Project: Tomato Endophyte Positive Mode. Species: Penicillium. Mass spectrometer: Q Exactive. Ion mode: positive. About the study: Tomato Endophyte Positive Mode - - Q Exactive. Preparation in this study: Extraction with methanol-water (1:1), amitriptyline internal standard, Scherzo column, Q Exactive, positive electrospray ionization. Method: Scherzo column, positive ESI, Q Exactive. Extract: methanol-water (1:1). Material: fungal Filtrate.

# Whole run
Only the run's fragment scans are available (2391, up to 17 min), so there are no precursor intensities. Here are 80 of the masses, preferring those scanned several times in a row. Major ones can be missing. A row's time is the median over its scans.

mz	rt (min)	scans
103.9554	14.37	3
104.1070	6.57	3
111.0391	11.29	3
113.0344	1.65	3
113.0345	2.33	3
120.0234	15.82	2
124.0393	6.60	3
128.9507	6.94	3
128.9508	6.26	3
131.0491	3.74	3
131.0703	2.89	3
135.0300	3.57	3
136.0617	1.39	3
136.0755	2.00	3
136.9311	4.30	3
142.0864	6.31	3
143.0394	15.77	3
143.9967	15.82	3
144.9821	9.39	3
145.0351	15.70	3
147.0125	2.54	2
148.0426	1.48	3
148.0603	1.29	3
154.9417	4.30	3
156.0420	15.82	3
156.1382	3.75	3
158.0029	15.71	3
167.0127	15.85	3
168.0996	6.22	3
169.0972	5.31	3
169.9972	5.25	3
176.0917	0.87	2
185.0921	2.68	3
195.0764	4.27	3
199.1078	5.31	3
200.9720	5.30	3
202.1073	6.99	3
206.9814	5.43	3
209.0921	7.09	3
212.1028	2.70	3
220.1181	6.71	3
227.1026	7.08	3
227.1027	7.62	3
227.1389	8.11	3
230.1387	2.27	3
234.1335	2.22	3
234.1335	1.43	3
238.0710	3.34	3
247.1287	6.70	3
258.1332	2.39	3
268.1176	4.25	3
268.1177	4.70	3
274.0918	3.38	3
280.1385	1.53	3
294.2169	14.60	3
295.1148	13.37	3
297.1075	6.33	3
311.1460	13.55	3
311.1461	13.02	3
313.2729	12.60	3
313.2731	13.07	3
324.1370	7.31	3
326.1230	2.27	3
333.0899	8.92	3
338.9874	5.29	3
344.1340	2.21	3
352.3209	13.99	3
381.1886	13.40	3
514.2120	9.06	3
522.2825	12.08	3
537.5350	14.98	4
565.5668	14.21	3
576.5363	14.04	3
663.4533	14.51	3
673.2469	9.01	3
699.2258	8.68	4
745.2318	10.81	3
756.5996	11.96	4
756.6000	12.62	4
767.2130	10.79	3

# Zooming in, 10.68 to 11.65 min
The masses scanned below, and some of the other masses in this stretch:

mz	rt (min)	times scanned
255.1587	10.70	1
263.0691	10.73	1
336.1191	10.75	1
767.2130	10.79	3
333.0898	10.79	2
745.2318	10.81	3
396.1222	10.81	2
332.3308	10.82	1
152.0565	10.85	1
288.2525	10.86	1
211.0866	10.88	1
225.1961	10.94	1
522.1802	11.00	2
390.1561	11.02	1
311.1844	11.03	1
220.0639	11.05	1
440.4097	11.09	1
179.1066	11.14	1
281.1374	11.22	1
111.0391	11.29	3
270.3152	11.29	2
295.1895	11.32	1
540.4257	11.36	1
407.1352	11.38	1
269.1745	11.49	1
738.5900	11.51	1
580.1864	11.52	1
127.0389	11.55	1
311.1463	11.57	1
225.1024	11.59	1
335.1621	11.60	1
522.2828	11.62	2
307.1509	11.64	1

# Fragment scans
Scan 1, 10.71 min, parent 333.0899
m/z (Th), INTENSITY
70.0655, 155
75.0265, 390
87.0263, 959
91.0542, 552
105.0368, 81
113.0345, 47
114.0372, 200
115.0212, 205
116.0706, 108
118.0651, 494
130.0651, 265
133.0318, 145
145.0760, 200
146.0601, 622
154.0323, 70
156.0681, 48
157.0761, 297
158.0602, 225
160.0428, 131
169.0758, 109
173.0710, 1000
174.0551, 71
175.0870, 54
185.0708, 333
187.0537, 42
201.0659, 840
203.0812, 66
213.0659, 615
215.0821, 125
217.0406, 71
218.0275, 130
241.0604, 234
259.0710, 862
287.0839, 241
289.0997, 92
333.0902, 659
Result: Best ion formula, uncertain: C16H17N2O4S+. May be an in-source fragment. (p = 0.69).
Peaks: 333.0902: C16H17N2O4S+ (precursor) | 289.0997: C15H17N2O2S+ loss of CO2 | 287.0839: C15H15N2O2S+ loss of CH2O2 | 259.0710: C13H11N2O4+ loss of C3H6S | 241.0604: C13H9N2O3+ loss of C3H8OS | 218.0275: C11H8NO2S+ | 215.0821: C12H11N2O2+ | 213.0659: C12H9N2O2+ | 203.0812: C11H11N2O2+ | 201.0659: C11H9N2O2+ | 185.0708: C11H9N2O+ | 175.0870: C10H11N2O+ | 174.0551: C10H8NO2+ | 173.0710: C10H9N2O+ | 169.0758: C11H9N2+ | 160.0428: C6H10NO2S+ | 158.0602: C10H8NO+ | 157.0761: C10H9N2+ | 154.0323: C7H8NOS+ | 146.0601: C9H8NO+ | 145.0760: C9H9N2+ | 133.0318: C5H9O2S+ | 130.0651: C9H8N+ | 118.0651: C8H8N+ | 116.0706: C5H10NO2+ | 115.0212: C5H7OS+ | 114.0372: C5H8NS+ | 113.0345: C4H5N2O2+ | 105.0368: C4H9OS+ | 91.0542: C7H7+ | 87.0263: C4H7S+ | 75.0265: C3H7S+ | 70.0655: C4H8N+

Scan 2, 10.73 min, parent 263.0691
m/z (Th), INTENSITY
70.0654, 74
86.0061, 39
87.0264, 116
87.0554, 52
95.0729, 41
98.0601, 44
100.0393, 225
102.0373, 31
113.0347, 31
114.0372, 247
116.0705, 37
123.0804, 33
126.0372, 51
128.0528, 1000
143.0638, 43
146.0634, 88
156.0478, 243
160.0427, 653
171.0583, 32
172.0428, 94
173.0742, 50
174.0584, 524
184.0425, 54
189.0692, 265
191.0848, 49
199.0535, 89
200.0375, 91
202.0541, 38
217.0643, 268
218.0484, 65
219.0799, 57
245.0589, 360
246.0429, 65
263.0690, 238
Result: Ion C9H15N2O5S+, likely [M+H]+ of C9H14N2O5S; structure open. (p = 0.94). Class: Carboxylic acids and derivatives.
Candidates for C9H14N2O5S [M+H]+, with the chance of each: Penicilloic acid, CC1(C)SC(C(NC=O)C(=O)O)NC1C(=O)O (41%) | other (59%)
Peaks: 263.0690: C9H15N2O5S+ (precursor) | 246.0429: C9H12NO5S+ loss of NH3 | 245.0589: C9H13N2O4S+ loss of H2O | 219.0799: C8H15N2O3S+ loss of CO2 | 218.0484: C8H12NO4S+ loss of CH3NO | 217.0643: C8H13N2O3S+ loss of CH2O2 | 200.0375: C8H10NO3S+ loss of CH5NO2 | 199.0535: C8H11N2O2S+ loss of CH2O2 + H2O | 191.0848: C7H15N2O2S+ loss of C2O3 | 189.0692: C7H13N2O2S+ loss of C2H2O3 | 184.0425: C8H10NO2S+ loss of CH5NO3 | 174.0584: C7H12NO2S+ loss of C2H3NO3 | 173.0742: C7H13N2OS+ loss of C2H2O4 | 172.0428: C7H10NO2S+ loss of C2H5NO3 | 160.0427: C6H10NO2S+ | 156.0478: C7H10NOS+ | 146.0634: C6H12NOS+ | 143.0638: C6H11N2S+ | 128.0528: C6H10NS+ | 126.0372: C6H8NS+ | 114.0372: C5H8NS+ | 100.0393: C4H6NO2+ | 98.0601: C5H8NO+ | 87.0554: C3H7N2O+ | 87.0264: C4H7S+ | 70.0654: C4H8N+

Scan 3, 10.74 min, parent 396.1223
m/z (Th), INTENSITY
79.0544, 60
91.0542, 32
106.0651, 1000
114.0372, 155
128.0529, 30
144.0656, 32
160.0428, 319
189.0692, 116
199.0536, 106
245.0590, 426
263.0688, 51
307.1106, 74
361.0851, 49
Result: Ion C17H22N3O6S+, likely [M+H]+ of C17H21N3O6S; structure open. (p = 0.99). Class: Carboxylic acids and derivatives.
Candidates for C17H21N3O6S [M+H]+, with the chance of each: CC1(C)SC(C(NC(=O)C(N)c2ccccc2)C(=O)O)N(C=O)C1C(=O)O (20%) | CC1(C)SC(C(NC(=O)C(NC=O)c2ccccc2)C(=O)O)NC1C(=O)O (in silico) (6%) | other (74%)
Peaks: 361.0851: C17H17N2O5S+ loss of H2O + NH3 | 307.1106: C15H19N2O3S+ loss of C2H3NO3 | 245.0590: C9H13N2O4S+ | 160.0428: C6H10NO2S+ | 114.0372: C5H8NS+ | 106.0651: C7H8N+ | 79.0544: C6H7+

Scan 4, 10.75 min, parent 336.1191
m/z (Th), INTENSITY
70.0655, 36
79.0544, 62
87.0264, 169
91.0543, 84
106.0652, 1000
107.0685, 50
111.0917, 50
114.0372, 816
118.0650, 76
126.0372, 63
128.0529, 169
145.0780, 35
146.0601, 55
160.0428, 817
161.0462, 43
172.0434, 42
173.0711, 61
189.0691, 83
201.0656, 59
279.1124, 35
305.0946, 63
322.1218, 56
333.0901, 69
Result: Low-mass fragments fit 118.0650 C8H8N+, 106.0652 C7H8N+, 91.0543 C7H7+, 79.0544 C6H7+.

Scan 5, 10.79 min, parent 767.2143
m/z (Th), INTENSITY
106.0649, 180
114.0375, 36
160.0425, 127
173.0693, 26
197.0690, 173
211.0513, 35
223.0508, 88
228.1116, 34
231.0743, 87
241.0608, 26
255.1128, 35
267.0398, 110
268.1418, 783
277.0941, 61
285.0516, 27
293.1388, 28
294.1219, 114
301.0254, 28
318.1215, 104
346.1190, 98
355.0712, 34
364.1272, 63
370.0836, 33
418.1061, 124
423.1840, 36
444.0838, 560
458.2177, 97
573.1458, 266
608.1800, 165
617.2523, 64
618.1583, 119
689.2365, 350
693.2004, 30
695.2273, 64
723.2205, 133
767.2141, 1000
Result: Best ion formula, uncertain: C33H40N6NaO10S2+. (p = 0.59).
Peaks: 767.2141: C33H40N6NaO10S2+ (precursor) | 695.2273: C31H40N6NaO7S2+ loss of C2O3 | 689.2365: C32H38N6NaO8S+ loss of CH2O2S | 268.1418: C14H19N3NaO+ | 231.0743: C10H12N2NaO3+ | 197.0690: C10H10N2NaO+ | 160.0425: C6H10NO2S+ | 114.0375: C5H8NS+ | 106.0649: C7H8N+

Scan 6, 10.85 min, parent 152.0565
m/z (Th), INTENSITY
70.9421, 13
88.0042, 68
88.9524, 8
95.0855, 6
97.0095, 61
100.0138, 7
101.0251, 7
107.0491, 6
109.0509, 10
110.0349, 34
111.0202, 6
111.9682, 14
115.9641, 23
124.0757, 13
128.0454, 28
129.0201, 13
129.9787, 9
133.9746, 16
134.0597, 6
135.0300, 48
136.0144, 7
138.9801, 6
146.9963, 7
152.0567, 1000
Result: The ion is C5H6N5O+.

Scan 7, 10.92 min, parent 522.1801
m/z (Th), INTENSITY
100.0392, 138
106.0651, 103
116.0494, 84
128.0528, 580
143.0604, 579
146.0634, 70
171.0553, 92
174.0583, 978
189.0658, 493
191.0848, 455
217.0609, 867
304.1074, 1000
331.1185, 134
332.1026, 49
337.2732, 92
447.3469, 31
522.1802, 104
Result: Ion C26H28N5O5S+, likely [M+H]+ of C26H27N5O5S; structure open. (p = 0.91).
Peaks: 522.1802: C26H28N5O5S+ (precursor) | 331.1185: C19H15N4O2+ | 189.0658: C10H9N2O2+ | 174.0583: C7H12NO2S+ | 146.0634: C6H12NOS+ | 143.0604: C9H7N2+ | 128.0528: C6H10NS+ | 116.0494: C8H6N+ | 106.0651: C7H8N+ | 100.0392: C4H6NO2+

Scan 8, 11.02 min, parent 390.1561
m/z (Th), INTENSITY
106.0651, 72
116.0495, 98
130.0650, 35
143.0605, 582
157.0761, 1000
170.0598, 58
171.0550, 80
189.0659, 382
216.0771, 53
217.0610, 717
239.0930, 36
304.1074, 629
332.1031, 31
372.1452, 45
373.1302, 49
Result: Ion C21H20N5O3+, likely [M+H]+ of C21H19N5O3; structure open. (p = 0.80).
Peaks: 373.1302: C21H17N4O3+ loss of NH3 | 372.1452: C21H18N5O2+ loss of H2O | 304.1074: C18H14N3O2+ loss of C3H6N2O | 217.0610: C11H9N2O3+ | 216.0771: C11H10N3O2+ | 189.0659: C10H9N2O2+ | 171.0550: C10H7N2O+ | 170.0598: C11H8NO+ | 157.0761: C10H9N2+ | 143.0605: C9H7N2+ | 116.0495: C8H6N+ | 106.0651: C7H8N+

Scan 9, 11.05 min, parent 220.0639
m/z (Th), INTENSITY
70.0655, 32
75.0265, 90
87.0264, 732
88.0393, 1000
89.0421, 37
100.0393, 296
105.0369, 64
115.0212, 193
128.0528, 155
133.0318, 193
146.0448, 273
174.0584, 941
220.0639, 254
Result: Ion C8H14NO4S+, likely [M+H]+ of C8H13NO4S; structure open. (p = 0.96). Class: Carboxylic acids and derivatives.
Candidates for C8H13NO4S [M+H]+, with the chance of each: 2,5,5-trimethyl-1,3-thiazolidine-2,4-dicarboxylic acid, CC1(C(=O)O)NC(C(=O)O)C(C)(C)S1 (45%) | CC1(C)SC(CC(=O)O)NC1C(=O)O (6%) | other (49%)
Peaks: 220.0639: C8H14NO4S+ (precursor) | 174.0584: C7H12NO2S+ loss of CH2O2 | 146.0448: C5H8NO4+ loss of C3H6S | 133.0318: C5H9O2S+ loss of C3H5NO2 | 128.0528: C6H10NS+ loss of C2H4O4 | 115.0212: C5H7OS+ | 105.0369: C4H9OS+ | 100.0393: C4H6NO2+ | 88.0393: C3H6NO2+ | 87.0264: C4H7S+ | 75.0265: C3H7S+

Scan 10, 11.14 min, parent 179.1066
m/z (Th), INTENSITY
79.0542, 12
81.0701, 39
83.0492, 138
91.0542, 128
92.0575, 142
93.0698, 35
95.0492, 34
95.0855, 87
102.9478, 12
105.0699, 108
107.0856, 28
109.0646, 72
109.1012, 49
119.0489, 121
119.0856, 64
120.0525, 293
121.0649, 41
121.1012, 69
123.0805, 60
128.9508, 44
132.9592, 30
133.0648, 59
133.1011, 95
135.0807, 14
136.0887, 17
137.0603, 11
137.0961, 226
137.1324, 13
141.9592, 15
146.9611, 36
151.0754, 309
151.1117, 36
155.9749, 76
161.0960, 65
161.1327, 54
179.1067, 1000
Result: Ion C11H15O2+, likely [M+H]+ of C11H14O2; structure open. (p = 0.75).
Peaks: 179.1067: C11H15O2+ (precursor) | 161.0960: C11H13O+ loss of H2O | 151.1117: C10H15O+ loss of CO | 151.0754: C9H11O2+ loss of C2H4 | 137.0961: C9H13O+ loss of C2H2O | 135.0807: C9H11O+ loss of C2H4O | 133.1011: C10H13+ loss of CH2O2 | 133.0648: C9H9O+ loss of C2H6O | 123.0805: C8H11O+ loss of C3H4O | 121.1012: C9H13+ loss of C2H2O2 | 121.0649: C8H9O+ loss of C3H6O | 119.0856: C9H11+ loss of C2H4O2 | 119.0489: C8H7O+ loss of C3H8O | 109.1012: C8H13+ loss of C3H2O2 | 109.0646: C7H9O+ loss of C4H6O | 107.0856: C8H11+ loss of C3H4O2 | 105.0699: C8H9+ loss of C3H6O2 | 95.0855: C7H11+ loss of C4H4O2 | 95.0492: C6H7O+ loss of C5H8O | 93.0698: C7H9+ loss of C4H6O2 | 91.0542: C7H7+ loss of C4H8O2 | 83.0492: C5H7O+ loss of C6H8O | 81.0701: C6H9+ loss of C5H6O2

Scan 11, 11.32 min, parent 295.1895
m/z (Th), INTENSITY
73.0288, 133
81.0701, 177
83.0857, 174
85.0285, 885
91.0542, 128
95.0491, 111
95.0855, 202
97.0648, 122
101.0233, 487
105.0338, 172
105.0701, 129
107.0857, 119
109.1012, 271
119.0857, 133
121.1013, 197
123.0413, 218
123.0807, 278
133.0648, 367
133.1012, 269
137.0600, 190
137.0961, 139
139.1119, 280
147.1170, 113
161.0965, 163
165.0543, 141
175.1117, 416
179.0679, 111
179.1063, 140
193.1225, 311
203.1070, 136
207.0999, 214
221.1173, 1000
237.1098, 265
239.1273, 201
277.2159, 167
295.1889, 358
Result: The ion is C17H27O4+. (p = 0.99).
Peaks: 295.1889: C17H27O4+ (precursor) | 239.1273: C13H19O4+ loss of C4H8 | 221.1173: C13H17O3+ loss of C4H10O | 193.1225: C12H17O2+ | 179.1063: C11H15O2+ | 175.1117: C12H15O+ | 165.0543: C9H9O3+ | 161.0965: C11H13O+ | 147.1170: C11H15+ | 139.1119: C9H15O+ | 137.0961: C9H13O+ | 137.0600: C8H9O2+ | 133.1012: C10H13+ | 133.0648: C9H9O+ | 123.0807: C8H11O+ | 121.1013: C9H13+ | 119.0857: C9H11+ | 109.1012: C8H13+ | 107.0857: C8H11+ | 105.0701: C8H9+ | 105.0338: C7H5O+ | 101.0233: C4H5O3+ | 97.0648: C6H9O+ | 95.0855: C7H11+ | 95.0491: C6H7O+ | 91.0542: C7H7+ | 85.0285: C4H5O2+ | 83.0857: C6H11+ | 81.0701: C6H9+ | 73.0288: C3H5O2+

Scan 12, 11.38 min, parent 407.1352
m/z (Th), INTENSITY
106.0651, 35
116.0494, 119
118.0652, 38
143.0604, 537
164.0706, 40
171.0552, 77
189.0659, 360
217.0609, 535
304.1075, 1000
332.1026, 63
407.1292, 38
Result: Ion C21H19N4O5+, likely [M+H]+ of C21H18N4O5; structure open. (p = 0.95). Class: Carboxylic acids and derivatives.
Peaks: 332.1026: C19H14N3O3+ loss of C2H5NO2 | 304.1075: C18H14N3O2+ | 217.0609: C11H9N2O3+ | 189.0659: C10H9N2O2+ | 171.0552: C10H7N2O+ | 164.0706: C9H10NO2+ | 143.0604: C9H7N2+ | 116.0494: C8H6N+

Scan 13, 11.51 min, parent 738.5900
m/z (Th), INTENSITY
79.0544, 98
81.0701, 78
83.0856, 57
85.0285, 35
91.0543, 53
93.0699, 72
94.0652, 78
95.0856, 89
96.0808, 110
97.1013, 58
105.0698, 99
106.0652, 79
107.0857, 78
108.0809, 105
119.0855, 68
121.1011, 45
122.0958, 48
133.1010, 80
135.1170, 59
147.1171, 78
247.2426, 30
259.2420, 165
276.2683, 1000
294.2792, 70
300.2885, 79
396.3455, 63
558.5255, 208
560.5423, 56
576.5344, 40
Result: Ion C43H80NO8+, likely [M+H]+ of C43H79NO8; structure open. (p = 0.95). Class: Sphingolipids.
Peaks: 558.5255: C37H68NO2+ | 294.2792: C19H36NO+ | 276.2683: C19H34N+ | 259.2420: C19H31+ | 147.1171: C11H15+ | 135.1170: C10H15+ | 133.1010: C10H13+ | 122.0958: C8H12N+ | 121.1011: C9H13+ | 119.0855: C9H11+ | 108.0809: C7H10N+ | 107.0857: C8H11+ | 106.0652: C7H8N+ | 105.0698: C8H9+ | 97.1013: C7H13+ | 96.0808: C6H10N+ | 95.0856: C7H11+ | 94.0652: C6H8N+ | 93.0699: C7H9+ | 91.0543: C7H7+ | 83.0856: C6H11+ | 81.0701: C6H9+ | 79.0544: C6H7+

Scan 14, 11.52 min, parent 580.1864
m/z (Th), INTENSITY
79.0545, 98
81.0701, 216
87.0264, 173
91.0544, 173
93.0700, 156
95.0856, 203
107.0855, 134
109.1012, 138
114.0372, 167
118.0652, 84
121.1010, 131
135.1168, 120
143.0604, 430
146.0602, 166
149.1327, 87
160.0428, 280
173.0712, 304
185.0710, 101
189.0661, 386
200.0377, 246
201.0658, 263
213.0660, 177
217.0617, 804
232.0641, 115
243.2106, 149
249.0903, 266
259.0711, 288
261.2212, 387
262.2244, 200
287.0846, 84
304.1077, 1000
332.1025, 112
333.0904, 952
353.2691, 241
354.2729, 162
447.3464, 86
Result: Low-mass fragments fit 149.1327 C11H17+, 143.0604 C9H7N2+, 135.1168 C10H15+, 121.1010 C9H13+, 118.0652 C8H8N+, 109.1012 C8H13+, 107.0855 C8H11+, 95.0856 C7H11+, 93.0700 C7H9+, 91.0544 C7H7+, 81.0701 C6H9+, 79.0545 C6H7+. Possible markers: 91.0544 (benzyl or tropylium).

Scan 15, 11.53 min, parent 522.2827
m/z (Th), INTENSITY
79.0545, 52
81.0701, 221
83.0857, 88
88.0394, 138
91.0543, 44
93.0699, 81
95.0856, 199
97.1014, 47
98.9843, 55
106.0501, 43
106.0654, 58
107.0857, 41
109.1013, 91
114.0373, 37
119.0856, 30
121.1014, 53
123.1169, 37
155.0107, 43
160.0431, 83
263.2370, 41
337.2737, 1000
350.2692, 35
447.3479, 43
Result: A weak lead: LPS 18:2, C24H44NO9P, [M+H]+. (p = 0.65).
Peaks: 337.2737: C21H37O3+ | 263.2370: C18H31O+ | 155.0107: C3H8O5P+ | 121.1014: C9H13+ | 109.1013: C8H13+ | 107.0857: C8H11+ | 106.0654: C7H8N+ | 106.0501: C3H8NO3+ | 98.9843: H4O4P+ | 97.1014: C7H13+ | 95.0856: C7H11+ | 93.0699: C7H9+ | 91.0543: C7H7+ | 88.0394: C3H6NO2+ | 83.0857: C6H11+ | 81.0701: C6H9+ | 79.0545: C6H7+

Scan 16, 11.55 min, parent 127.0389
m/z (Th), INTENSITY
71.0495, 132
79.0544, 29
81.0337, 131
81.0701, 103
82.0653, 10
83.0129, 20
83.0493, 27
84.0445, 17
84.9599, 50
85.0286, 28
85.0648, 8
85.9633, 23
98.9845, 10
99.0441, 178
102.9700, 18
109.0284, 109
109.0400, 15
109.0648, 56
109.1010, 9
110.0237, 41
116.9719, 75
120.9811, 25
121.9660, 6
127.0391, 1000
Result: The ion is C6H7O3+. This scan alone may not settle the call. (p = 0.98).
Peaks: 127.0391: C6H7O3+ (precursor) | 109.0284: C6H5O2+ loss of H2O | 99.0441: C5H7O2+ loss of CO | 85.0286: C4H5O2+ loss of C2H2O | 83.0493: C5H7O+ loss of CO2 | 83.0129: C4H3O2+ loss of C2H4O | 81.0337: C5H5O+ loss of CH2O2 | 71.0495: C4H7O+ loss of C2O2

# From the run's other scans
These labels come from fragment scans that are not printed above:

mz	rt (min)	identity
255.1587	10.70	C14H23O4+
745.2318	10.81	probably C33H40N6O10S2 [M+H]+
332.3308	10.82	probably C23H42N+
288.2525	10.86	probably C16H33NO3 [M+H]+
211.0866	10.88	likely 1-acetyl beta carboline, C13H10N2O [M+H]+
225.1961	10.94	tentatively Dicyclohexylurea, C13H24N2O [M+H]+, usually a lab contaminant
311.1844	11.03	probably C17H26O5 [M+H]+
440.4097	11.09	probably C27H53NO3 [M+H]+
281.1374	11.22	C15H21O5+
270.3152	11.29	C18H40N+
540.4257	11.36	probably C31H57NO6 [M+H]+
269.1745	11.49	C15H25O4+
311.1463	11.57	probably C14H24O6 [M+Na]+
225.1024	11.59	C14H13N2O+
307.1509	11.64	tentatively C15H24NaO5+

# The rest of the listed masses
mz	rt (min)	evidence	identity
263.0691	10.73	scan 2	probably C9H14N2O5S [M+H]+
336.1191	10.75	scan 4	no label
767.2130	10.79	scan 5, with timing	probably [M+Na]+ of the molecule that gives 745.2318 (C33H40N6O10S2)
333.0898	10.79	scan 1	tentatively C16H17N2O4S+
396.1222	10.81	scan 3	probably C17H21N3O6S [M+H]+
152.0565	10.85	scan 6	probably C5H6N5O+
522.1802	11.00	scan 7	probably C26H27N5O5S [M+H]+
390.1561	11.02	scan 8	probably C21H19N5O3 [M+H]+
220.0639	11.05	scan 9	probably C8H13NO4S [M+H]+
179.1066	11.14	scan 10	probably C11H14O2 [M+H]+
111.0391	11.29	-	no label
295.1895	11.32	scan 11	C17H27O4+
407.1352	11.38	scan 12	probably C21H18N4O5 [M+H]+
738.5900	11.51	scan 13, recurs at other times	probably C43H79NO8 [M+H]+ (perhaps background, or a peak's tail)
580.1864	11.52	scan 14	no label
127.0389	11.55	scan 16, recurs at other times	probably C6H7O3+ (perhaps background, or a peak's tail)
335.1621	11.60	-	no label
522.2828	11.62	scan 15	tentatively LPS 18:2, C24H44NO9P [M+H]+

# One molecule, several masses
- At 10.81 min, 2 masses probably come from one molecule, C33H40N6O10S2: 745.2318 [M+H]+ and 767.2130 [M+Na]+.